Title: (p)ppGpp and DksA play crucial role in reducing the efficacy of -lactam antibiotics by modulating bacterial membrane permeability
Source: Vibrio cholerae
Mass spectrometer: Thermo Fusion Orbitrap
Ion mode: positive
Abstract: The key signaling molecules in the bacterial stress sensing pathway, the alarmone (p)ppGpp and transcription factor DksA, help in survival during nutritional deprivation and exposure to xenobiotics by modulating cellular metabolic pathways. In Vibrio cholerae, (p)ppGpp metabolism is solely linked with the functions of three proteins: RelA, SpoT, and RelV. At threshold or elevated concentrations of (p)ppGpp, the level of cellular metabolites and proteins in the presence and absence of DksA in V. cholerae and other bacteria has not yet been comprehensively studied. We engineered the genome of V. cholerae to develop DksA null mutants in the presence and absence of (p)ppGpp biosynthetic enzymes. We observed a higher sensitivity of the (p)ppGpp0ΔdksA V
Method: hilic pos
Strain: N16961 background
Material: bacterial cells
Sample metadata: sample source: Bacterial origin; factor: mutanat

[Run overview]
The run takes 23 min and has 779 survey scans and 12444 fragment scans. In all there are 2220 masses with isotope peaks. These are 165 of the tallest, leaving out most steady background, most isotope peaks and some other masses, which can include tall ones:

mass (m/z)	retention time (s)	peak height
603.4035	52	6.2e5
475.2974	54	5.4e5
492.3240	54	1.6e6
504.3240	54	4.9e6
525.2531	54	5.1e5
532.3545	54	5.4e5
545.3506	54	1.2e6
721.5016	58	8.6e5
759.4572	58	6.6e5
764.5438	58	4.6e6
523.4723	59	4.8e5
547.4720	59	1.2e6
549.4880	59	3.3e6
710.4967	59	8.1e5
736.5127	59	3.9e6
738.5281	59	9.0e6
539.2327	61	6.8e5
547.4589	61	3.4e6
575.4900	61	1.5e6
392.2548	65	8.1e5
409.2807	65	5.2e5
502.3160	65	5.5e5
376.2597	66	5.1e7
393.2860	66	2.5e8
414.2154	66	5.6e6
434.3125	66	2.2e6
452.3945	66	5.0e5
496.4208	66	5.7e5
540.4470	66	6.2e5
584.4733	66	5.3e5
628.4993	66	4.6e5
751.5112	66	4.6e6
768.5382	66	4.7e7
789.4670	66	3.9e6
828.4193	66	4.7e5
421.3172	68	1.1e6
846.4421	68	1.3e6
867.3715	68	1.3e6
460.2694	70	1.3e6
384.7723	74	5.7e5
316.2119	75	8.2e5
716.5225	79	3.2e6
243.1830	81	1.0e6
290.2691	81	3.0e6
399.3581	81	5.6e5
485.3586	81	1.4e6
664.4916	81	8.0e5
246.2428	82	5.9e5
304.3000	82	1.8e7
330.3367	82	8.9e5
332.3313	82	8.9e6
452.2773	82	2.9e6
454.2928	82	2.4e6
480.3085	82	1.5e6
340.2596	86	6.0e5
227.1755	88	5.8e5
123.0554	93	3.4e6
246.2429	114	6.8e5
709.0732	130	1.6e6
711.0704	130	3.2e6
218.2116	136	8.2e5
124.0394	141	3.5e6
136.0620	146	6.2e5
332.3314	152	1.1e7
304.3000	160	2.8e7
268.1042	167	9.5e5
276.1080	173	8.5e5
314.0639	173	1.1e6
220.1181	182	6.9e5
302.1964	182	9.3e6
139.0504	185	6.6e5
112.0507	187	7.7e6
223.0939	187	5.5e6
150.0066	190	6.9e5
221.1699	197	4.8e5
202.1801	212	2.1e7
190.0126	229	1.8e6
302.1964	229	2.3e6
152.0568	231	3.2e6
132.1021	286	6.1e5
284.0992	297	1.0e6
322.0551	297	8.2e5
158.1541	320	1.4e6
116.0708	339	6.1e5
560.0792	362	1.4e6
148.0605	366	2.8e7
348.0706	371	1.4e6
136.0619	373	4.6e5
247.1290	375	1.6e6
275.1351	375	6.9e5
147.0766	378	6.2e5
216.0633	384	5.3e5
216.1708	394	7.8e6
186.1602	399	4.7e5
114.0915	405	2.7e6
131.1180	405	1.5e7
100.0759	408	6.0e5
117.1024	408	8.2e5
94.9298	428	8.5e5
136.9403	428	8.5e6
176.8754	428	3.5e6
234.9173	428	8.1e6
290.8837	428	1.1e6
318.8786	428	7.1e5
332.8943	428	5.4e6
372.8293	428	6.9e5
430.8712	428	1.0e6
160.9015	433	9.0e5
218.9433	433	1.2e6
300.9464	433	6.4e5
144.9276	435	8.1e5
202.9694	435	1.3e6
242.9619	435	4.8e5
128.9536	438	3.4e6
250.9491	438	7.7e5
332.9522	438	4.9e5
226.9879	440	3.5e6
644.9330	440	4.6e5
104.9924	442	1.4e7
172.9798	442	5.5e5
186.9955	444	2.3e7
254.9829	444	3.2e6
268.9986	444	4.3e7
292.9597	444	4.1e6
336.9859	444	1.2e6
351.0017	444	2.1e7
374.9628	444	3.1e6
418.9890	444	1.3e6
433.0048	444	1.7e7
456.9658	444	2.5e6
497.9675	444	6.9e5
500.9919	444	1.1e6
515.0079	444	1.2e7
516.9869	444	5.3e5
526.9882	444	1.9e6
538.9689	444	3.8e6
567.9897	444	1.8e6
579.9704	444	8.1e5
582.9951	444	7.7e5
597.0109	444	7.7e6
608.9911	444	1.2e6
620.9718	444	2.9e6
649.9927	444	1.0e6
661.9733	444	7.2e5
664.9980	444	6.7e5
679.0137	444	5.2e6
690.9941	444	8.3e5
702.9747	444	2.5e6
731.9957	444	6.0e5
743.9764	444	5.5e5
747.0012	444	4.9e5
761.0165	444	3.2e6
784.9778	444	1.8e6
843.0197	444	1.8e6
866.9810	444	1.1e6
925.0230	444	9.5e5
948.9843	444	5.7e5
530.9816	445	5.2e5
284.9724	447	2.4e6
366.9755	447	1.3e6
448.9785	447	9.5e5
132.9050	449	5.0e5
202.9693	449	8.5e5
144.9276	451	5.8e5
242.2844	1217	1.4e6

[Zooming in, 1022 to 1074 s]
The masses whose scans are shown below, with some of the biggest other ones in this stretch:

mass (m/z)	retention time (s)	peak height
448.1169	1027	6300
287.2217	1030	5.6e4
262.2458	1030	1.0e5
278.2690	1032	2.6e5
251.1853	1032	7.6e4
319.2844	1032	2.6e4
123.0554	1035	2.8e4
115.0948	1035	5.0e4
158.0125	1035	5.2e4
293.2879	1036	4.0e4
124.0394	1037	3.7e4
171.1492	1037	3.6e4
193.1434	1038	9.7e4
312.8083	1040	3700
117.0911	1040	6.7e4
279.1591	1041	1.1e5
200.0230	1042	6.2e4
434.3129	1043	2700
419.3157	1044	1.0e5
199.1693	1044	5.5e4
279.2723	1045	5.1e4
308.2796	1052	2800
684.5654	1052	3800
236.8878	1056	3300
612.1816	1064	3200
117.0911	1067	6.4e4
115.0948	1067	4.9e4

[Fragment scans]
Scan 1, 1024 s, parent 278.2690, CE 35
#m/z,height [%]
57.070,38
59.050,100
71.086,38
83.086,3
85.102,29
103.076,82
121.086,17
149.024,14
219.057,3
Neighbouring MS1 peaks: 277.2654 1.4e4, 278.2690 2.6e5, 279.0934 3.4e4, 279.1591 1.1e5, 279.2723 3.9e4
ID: [M+NH4]+ of C15H32O3; a weak lead is 1-[2-(2-methoxyethoxy)ethoxy]decane, CCCCCCCCCCOCCOCCOC or something close to it. (p = 0.52). Class: Organooxygen compounds.
Fragment ions: 57.070 C4H9+ | 59.050 C3H7O+ | 71.086 C5H11+ | 85.102 C6H13+ | 103.076 C5H11O2+ | 121.086 C5H13O3+

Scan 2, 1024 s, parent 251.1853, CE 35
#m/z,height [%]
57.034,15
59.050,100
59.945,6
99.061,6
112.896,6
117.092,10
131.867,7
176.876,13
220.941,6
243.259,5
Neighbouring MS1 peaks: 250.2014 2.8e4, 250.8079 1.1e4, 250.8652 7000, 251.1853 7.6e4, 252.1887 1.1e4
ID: Ion C12H27O5+, likely [M+H]+ of C12H26O5; structure open. (p = 0.93). Class: Organooxygen compounds. This scan alone may not settle the call.
Fragment ions: 57.034 C3H5O+ | 59.050 C3H7O+ | 117.092 C6H13O2+
Candidates for C12H26O5 [M+H]+, with the chance of each: 48% Tetrapropylene glycol, CC(O)COC(C)COC(C)COC(C)CO | 6% CC(O)COCC(C)OC(C)COCC(C)O | 5% 1-[2-[2-(2-hydroxypropoxy)propoxy]propoxy]propan-2-ol, CC(O)COCC(C)OCC(C)OCC(C)O | 3% 3-[3-[3-(3-hydroxypropoxy)propoxy]propoxy]propan-1-ol, OCCCOCCCOCCCOCCCO | 38% something else

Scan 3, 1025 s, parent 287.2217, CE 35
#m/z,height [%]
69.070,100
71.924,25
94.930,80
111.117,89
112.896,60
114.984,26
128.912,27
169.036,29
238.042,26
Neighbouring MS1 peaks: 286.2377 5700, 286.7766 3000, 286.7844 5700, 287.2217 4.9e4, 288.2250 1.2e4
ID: [M+H]+ of C16H30O4, probably 2,2,4-Trimethyl-1,3-pentadienol diisobutyrate, CC(C)C(=O)OCC(C)(C)C(OC(=O)C(C)C)C(C)C. Some main peaks are unassigned, so the spectrum may be mixed.

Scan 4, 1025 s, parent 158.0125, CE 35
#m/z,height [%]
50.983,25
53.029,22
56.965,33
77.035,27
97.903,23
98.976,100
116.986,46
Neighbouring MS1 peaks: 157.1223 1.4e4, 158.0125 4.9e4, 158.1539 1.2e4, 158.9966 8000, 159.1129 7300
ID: Reads as calcium adduct ion (CaC4H8NO3+). (p = 0.87)

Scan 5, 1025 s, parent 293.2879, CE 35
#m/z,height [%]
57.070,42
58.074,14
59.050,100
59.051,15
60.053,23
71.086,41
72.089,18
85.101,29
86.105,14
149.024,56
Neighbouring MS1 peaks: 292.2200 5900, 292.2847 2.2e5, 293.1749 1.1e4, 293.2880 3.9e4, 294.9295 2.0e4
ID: Ion C16H38NO3+, likely [M+NH4]+ of C16H34O3; structure open. What was isolated is the M+1 isotope of that ion. (p = 0.89)

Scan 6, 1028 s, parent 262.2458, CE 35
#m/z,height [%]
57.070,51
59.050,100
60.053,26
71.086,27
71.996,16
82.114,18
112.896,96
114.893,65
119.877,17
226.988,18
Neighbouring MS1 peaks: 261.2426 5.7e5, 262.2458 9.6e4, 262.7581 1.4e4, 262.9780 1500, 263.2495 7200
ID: Composition C15H33O3+; not identified further. What was isolated is the M+1 isotope of that ion.

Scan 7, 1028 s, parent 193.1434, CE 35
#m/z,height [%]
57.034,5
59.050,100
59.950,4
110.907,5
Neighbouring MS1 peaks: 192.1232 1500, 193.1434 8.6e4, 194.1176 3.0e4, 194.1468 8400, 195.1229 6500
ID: Ion C9H21O4+, likely [M+H]+ of C9H20O4; structure open. (p = 0.72).
Fragment ions: 57.034 C3H5O+ | 59.050 C3H7O+

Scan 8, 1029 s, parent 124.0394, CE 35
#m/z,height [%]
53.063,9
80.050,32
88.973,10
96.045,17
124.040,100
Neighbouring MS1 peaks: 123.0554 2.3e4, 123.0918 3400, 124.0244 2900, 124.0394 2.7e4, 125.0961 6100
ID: Tentatively nicotinic acid, O=C(O)c1cccnc1 (C6H5NO2, [M+H]+). (p = 0.51).
Fragment ions: 80.050 C5H6N+ | 96.045 C5H6NO+ | 124.040 C6H6NO2+ (precursor)
Candidates for C6H5NO2 [M+H]+, with the chance of each: 51% nicotinic acid, O=C(O)c1cccnc1 | 18% Isonicotinic acid, O=C(O)c1ccncc1 | 4% 3H-dioxolo[3,4-b]pyridine, c1cnc2c(c1)COO2 | 27% something else

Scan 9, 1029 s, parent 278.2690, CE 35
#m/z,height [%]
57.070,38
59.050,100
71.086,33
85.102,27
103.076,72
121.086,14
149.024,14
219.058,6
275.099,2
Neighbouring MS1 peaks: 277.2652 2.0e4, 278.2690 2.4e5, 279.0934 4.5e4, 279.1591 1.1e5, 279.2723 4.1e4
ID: [M+NH4]+ of C15H32O3; a weak lead is 1-[2-(2-methoxyethoxy)ethoxy]decane, CCCCCCCCCCOCCOCCOC or something close to it. (p = 0.52). Class: Organooxygen compounds.
Fragment ions: 57.070 C4H9+ | 59.050 C3H7O+ | 71.086 C5H11+ | 85.102 C6H13+ | 103.076 C5H11O2+ | 121.086 C5H13O3+

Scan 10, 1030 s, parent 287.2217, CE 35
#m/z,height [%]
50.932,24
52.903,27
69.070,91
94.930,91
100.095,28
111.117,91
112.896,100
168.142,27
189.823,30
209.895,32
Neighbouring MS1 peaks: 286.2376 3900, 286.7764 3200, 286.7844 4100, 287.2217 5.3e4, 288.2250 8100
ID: Composition C16H31O4+; not identified further. This scan alone may not settle the call. Some main peaks are unassigned, so the spectrum may be mixed.

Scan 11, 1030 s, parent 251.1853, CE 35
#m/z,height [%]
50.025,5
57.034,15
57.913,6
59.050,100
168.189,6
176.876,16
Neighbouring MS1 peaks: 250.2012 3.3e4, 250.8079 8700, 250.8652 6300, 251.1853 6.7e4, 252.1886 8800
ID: Tentatively Tetrapropylene glycol, CC(O)COC(C)COC(C)COC(C)CO (C12H26O5, [M+H]+). (p = 0.53). Class: Organooxygen compounds.
Fragment ions: 57.034 C3H5O+ | 59.050 C3H7O+
Candidates for C12H26O5 [M+H]+, with the chance of each: 53% Tetrapropylene glycol, CC(O)COC(C)COC(C)COC(C)CO | 6% CC(O)COC(C)COCC(C)OCC(C)O | 5% 1-[2-[2-(2-hydroxypropoxy)propoxy]propoxy]propan-2-ol, CC(O)COCC(C)OCC(C)OCC(C)O | 5% CC(O)COCC(C)OC(C)COCC(C)O | 5% 3-[3-[3-(3-hydroxypropoxy)propoxy]propoxy]propan-1-ol, OCCCOCCCOCCCOCCCO | 26% something else

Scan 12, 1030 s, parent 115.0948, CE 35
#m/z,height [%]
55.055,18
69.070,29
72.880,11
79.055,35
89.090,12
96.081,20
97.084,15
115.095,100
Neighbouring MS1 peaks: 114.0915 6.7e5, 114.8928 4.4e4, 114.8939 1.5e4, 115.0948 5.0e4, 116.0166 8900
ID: Tentatively Caprolactam, OC1=NCCCCC1 (C6H11NO, [M+H]+). What was isolated is the M+1 isotope of that ion. (p = 0.68) The spectrum may be mixed.

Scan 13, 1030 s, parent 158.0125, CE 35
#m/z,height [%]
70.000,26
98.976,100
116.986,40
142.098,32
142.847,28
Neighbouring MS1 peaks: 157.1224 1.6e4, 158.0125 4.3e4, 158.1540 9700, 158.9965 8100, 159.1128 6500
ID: Likely inorganic or metal-containing ion. (p = 0.65)

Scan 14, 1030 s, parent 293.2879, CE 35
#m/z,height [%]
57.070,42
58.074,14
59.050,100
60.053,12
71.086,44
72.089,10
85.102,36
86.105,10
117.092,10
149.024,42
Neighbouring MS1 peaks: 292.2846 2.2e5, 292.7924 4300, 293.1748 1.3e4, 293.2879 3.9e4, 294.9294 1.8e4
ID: Ion C16H38NO3+, likely [M+NH4]+ of C16H34O3; structure open. What was isolated is the M+1 isotope of that ion. (p = 0.89)

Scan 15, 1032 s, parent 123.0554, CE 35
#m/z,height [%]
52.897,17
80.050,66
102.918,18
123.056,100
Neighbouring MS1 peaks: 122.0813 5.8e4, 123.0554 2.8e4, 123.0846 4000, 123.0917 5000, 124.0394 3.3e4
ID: Ion C6H7N2O+, likely [M+H]+ of C6H6N2O; structure open. (p = 0.83).
Fragment ions: 80.050 C5H6N+ | 123.056 C6H7N2O+ (precursor)
Candidates for C6H6N2O [M+H]+, with the chance of each: 49% Nicotinamide, NC(=O)c1cccnc1 | 20% Isonicotinamide, NC(=O)c1ccncc1 | 8% 4H-pyrrolo[1,2-e][1,2,5]oxadiazine, C1=NOc2cccn2C1 | 23% something else

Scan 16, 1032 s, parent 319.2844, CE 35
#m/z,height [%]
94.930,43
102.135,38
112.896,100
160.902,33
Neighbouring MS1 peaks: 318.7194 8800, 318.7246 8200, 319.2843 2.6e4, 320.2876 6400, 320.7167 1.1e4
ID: Best ion formula, uncertain: C18H39O4+. This ion alone may not settle the call. Some main peaks are unassigned, so the spectrum may be mixed.

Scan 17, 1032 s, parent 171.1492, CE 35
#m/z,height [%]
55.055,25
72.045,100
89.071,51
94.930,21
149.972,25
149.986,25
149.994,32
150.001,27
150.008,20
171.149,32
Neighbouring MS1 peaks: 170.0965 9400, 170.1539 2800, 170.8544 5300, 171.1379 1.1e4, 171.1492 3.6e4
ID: Ion C9H19N2O+, likely [M+H]+ of C9H18N2O; structure open. This scan alone may not settle the call. (p = 0.90).
Fragment ions: 55.055 C4H7+ | 72.045 C3H6NO+ | 89.071 C3H9N2O+ | 171.149 C9H19N2O+ (precursor)
Candidates for C9H18N2O [M+H]+, with the chance of each: 37% 3-Cyclohexyl-1,1-dimethylurea, CN(C)C(=O)NC1CCCCC1 | 6% N,N,4,4,6-pentamethyl-5,6-dihydro-1,3-oxazin-2-amine, CC1CC(C)(C)N=C(N(C)C)O1 | 57% something else

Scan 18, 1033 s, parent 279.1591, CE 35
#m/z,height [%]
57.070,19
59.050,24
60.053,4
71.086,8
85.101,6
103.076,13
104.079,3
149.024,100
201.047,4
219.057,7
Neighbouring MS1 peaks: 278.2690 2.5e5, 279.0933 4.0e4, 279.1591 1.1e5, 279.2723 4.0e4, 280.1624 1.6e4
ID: Ion C16H23O4+, likely [M+H]+ of C16H22O4; structure open. (p = 0.86). Class: Benzene and substituted derivatives.
Fragment ions: 57.070 C4H9+ | 59.050 C3H7O+ | 71.086 C5H11+ | 85.101 C6H13+ | 103.076 C5H11O2+ | 149.024 C8H5O3+
Candidates for C16H22O4 [M+H]+, with the chance of each: 16% Dibutyl phthalate, CCCCOC(=O)c1ccccc1C(=O)OCCCC | 8% Octyl hydrogen phthalate, CCCCCCCCOC(=O)c1ccccc1C(=O)O | 7% Diisobutyl phthalate, CC(C)COC(=O)c1ccccc1C(=O)OCC(C)C | 69% something else

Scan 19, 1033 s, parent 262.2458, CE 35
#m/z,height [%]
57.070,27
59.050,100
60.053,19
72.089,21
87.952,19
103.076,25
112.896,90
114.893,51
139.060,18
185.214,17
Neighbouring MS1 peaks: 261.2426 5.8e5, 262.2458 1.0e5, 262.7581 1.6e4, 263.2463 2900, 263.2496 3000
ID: Composition C15H33O3+; not identified further. What was isolated is the M+1 isotope of that ion.

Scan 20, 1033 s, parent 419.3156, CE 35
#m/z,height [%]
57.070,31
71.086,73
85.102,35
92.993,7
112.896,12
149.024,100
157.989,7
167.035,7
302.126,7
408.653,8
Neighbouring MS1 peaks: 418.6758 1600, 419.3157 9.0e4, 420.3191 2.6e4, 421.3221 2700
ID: Formula candidates: C26H43O4+, score 0.85. Assuming C26H43O4+: fragments: 167.035 C8H7O4+, 149.024 C8H5O3+, 85.102 C6H13+, 71.086 C5H11+, 57.070 C4H9+. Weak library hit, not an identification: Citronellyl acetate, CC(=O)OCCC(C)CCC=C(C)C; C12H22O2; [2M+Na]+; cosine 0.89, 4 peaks.

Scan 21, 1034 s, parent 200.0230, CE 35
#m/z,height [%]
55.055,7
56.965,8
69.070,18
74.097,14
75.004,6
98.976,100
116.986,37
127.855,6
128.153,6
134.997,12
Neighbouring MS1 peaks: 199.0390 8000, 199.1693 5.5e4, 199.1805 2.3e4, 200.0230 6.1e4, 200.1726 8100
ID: Likely inorganic or metal-containing ion. (p = 0.80)

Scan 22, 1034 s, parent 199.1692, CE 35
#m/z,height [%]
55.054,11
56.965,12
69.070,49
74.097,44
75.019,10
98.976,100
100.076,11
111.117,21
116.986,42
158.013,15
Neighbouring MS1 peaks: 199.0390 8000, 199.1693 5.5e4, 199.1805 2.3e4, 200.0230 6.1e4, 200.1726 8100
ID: Best ion formula, uncertain: C12H23O2+. Some main peaks are unassigned, so the spectrum may be mixed.

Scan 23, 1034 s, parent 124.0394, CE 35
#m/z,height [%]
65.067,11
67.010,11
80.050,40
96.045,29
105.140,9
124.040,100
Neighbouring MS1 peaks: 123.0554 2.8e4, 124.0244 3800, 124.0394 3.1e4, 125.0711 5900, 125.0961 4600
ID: Tentatively nicotinic acid, O=C(O)c1cccnc1 (C6H5NO2, [M+H]+). (p = 0.51). Class: Pyridines and derivatives.
Fragment ions: 80.050 C5H6N+ | 96.045 C5H6NO+ | 124.040 C6H6NO2+ (precursor)
Candidates for C6H5NO2 [M+H]+, with the chance of each: 51% nicotinic acid, O=C(O)c1cccnc1 | 19% Isonicotinic acid, O=C(O)c1ccncc1 | 30% something else

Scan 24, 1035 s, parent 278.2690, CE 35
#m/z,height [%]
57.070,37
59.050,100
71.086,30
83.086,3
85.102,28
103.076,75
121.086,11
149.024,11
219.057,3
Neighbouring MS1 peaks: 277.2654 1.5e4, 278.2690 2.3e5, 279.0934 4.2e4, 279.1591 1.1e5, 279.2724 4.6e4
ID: [M+NH4]+ of C15H32O3; a weak lead is 1-[2-(2-methoxyethoxy)ethoxy]decane, CCCCCCCCCCOCCOCCOC or something close to it. (p = 0.52). Class: Organooxygen compounds.
Fragment ions: 57.070 C4H9+ | 59.050 C3H7O+ | 71.086 C5H11+ | 85.102 C6H13+ | 103.076 C5H11O2+ | 121.086 C5H13O3+

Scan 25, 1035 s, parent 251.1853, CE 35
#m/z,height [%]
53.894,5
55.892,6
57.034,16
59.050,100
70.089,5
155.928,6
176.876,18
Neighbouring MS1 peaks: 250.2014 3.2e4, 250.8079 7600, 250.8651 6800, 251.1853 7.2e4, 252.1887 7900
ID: Tentatively Tetrapropylene glycol, CC(O)COC(C)COC(C)COC(C)CO (C12H26O5, [M+H]+). (p = 0.52). Class: Organooxygen compounds.
Fragment ions: 57.034 C3H5O+ | 59.050 C3H7O+
Candidates for C12H26O5 [M+H]+, with the chance of each: 52% Tetrapropylene glycol, CC(O)COC(C)COC(C)COC(C)CO | 6% CC(O)COC(C)COCC(C)OCC(C)O | 5% 1-[2-[2-(2-hydroxypropoxy)propoxy]propoxy]propan-2-ol, CC(O)COCC(C)OCC(C)OCC(C)O | 5% CC(O)COCC(C)OC(C)COCC(C)O | 5% 3-[3-[3-(3-hydroxypropoxy)propoxy]propoxy]propan-1-ol, OCCCOCCCOCCCOCCCO | 27% something else

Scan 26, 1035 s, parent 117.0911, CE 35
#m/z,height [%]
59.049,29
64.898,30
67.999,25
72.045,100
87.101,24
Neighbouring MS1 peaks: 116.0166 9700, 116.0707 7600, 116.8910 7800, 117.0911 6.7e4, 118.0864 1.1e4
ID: Ion C6H13O2+, likely [M+H]+ of C6H12O2; structure open. Some main peaks are unassigned, so the spectrum may be mixed.

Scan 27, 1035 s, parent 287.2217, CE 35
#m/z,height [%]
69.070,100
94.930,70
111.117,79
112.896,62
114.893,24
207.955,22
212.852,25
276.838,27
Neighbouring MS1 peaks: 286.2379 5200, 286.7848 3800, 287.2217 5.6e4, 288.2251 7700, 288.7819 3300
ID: [M+H]+ of C16H30O4, probably 2,2,4-Trimethyl-1,3-pentadienol diisobutyrate, CC(C)C(=O)OCC(C)(C)C(OC(=O)C(C)C)C(C)C. Some main peaks are unassigned, so the spectrum may be mixed.

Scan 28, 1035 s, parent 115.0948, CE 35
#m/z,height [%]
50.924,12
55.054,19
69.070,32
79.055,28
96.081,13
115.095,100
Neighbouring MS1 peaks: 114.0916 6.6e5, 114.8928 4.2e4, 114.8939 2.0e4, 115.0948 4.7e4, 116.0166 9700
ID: Tentatively Caprolactam, OC1=NCCCCC1 (C6H11NO, [M+H]+). What was isolated is the M+1 isotope of that ion. (p = 0.68) The spectrum may be mixed.

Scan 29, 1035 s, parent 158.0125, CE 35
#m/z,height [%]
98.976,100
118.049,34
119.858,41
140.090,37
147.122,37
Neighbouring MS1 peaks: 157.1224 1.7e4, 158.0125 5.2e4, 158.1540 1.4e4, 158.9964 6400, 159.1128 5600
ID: Reads as calcium adduct ion (CaC4H8NO3+). This scan alone may not settle the call. (p = 0.85)

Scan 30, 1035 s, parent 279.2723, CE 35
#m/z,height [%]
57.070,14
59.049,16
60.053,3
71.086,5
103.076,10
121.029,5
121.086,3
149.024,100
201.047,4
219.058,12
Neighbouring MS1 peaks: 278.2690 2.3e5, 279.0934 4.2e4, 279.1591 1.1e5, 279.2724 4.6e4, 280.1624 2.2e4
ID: Composition C15H36NO3+; not identified further. What was isolated is the M+1 isotope of that ion. The spectrum may be mixed.

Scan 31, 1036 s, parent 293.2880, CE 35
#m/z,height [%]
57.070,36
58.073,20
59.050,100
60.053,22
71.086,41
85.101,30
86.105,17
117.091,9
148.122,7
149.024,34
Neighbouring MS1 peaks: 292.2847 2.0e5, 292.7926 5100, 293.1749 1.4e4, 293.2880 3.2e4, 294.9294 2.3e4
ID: Ion C16H38NO3+, likely [M+NH4]+ of C16H34O3; structure open. What was isolated is the M+1 isotope of that ion. (p = 0.89)

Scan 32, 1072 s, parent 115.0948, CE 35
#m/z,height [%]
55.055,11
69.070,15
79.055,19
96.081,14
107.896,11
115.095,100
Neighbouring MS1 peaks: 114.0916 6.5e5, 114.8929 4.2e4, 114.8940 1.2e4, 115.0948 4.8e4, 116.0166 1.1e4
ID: Tentatively Caprolactam, OC1=NCCCCC1 (C6H11NO, [M+H]+). What was isolated is the M+1 isotope of that ion. (p = 0.68) The spectrum may be mixed.

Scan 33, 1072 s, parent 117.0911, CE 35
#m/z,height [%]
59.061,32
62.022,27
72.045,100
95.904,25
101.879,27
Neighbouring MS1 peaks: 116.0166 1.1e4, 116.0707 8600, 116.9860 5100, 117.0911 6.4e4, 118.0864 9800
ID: Ion C6H13O2+, likely [M+H]+ of C6H12O2; structure open. Some main peaks are unassigned, so the spectrum may be mixed.

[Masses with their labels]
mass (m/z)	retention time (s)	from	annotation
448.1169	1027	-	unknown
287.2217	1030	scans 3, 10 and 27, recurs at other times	likely 2,2,4-Trimethyl-1,3-pentadienol diisobutyrate, C16H30O4 [M+H]+ (the spectrum may be mixed), usually a lab contaminant (perhaps background, or a peak's tail)
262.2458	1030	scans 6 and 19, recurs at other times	perhaps an isotope peak of C15H33O3+ (perhaps background, or a peak's tail)
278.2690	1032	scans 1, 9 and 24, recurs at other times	tentatively 1-[2-(2-methoxyethoxy)ethoxy]decane or an isomer, C15H32O3 [M+NH4]+, usually a lab contaminant (perhaps background, or a peak's tail)
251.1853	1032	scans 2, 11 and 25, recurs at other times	tentatively Tetrapropylene glycol, C12H26O5 [M+H]+, usually a lab contaminant (perhaps background, or a peak's tail)
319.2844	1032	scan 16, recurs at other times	tentatively C18H39O4+ (the spectrum may be mixed) (perhaps background, or a peak's tail)
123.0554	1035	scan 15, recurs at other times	probably C6H6N2O [M+H]+ (perhaps background, or a peak's tail)
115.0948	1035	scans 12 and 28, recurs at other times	perhaps an isotope peak of C6H12NO+ (perhaps background, or a peak's tail)
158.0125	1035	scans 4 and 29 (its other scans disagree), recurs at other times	probably a calcium adduct ion (perhaps background, or a peak's tail)
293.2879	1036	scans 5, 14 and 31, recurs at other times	perhaps an isotope peak of C16H38NO3+ (perhaps background, or a peak's tail)
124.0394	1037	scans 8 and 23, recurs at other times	tentatively nicotinic acid, C6H5NO2 [M+H]+ (perhaps background, or a peak's tail)
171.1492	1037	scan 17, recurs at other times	probably C9H18N2O [M+H]+ (perhaps background, or a peak's tail)
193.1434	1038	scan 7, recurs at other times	probably C9H20O4 [M+H]+ (perhaps background, or a peak's tail)
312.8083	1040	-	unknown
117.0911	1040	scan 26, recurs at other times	probably C6H12O2 [M+H]+ (the spectrum may be mixed) (perhaps background, or a peak's tail)
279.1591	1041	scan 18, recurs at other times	probably C16H22O4 [M+H]+ (perhaps background, or a peak's tail)
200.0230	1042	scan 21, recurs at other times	probably an inorganic or metal-containing ion (perhaps background, or a peak's tail)
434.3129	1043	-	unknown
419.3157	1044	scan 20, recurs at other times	unknown (perhaps background, or a peak's tail)
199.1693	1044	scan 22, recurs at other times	tentatively C12H23O2+ (the spectrum may be mixed) (perhaps background, or a peak's tail)
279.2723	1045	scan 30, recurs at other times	perhaps an isotope peak of C15H36NO3+ (perhaps background, or a peak's tail)
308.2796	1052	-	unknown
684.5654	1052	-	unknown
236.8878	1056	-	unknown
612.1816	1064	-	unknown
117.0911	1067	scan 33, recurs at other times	probably C6H12O2 [M+H]+ (the spectrum may be mixed) (perhaps background, or a peak's tail)
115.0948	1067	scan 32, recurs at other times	perhaps an isotope peak of C6H12NO+ (perhaps background, or a peak's tail)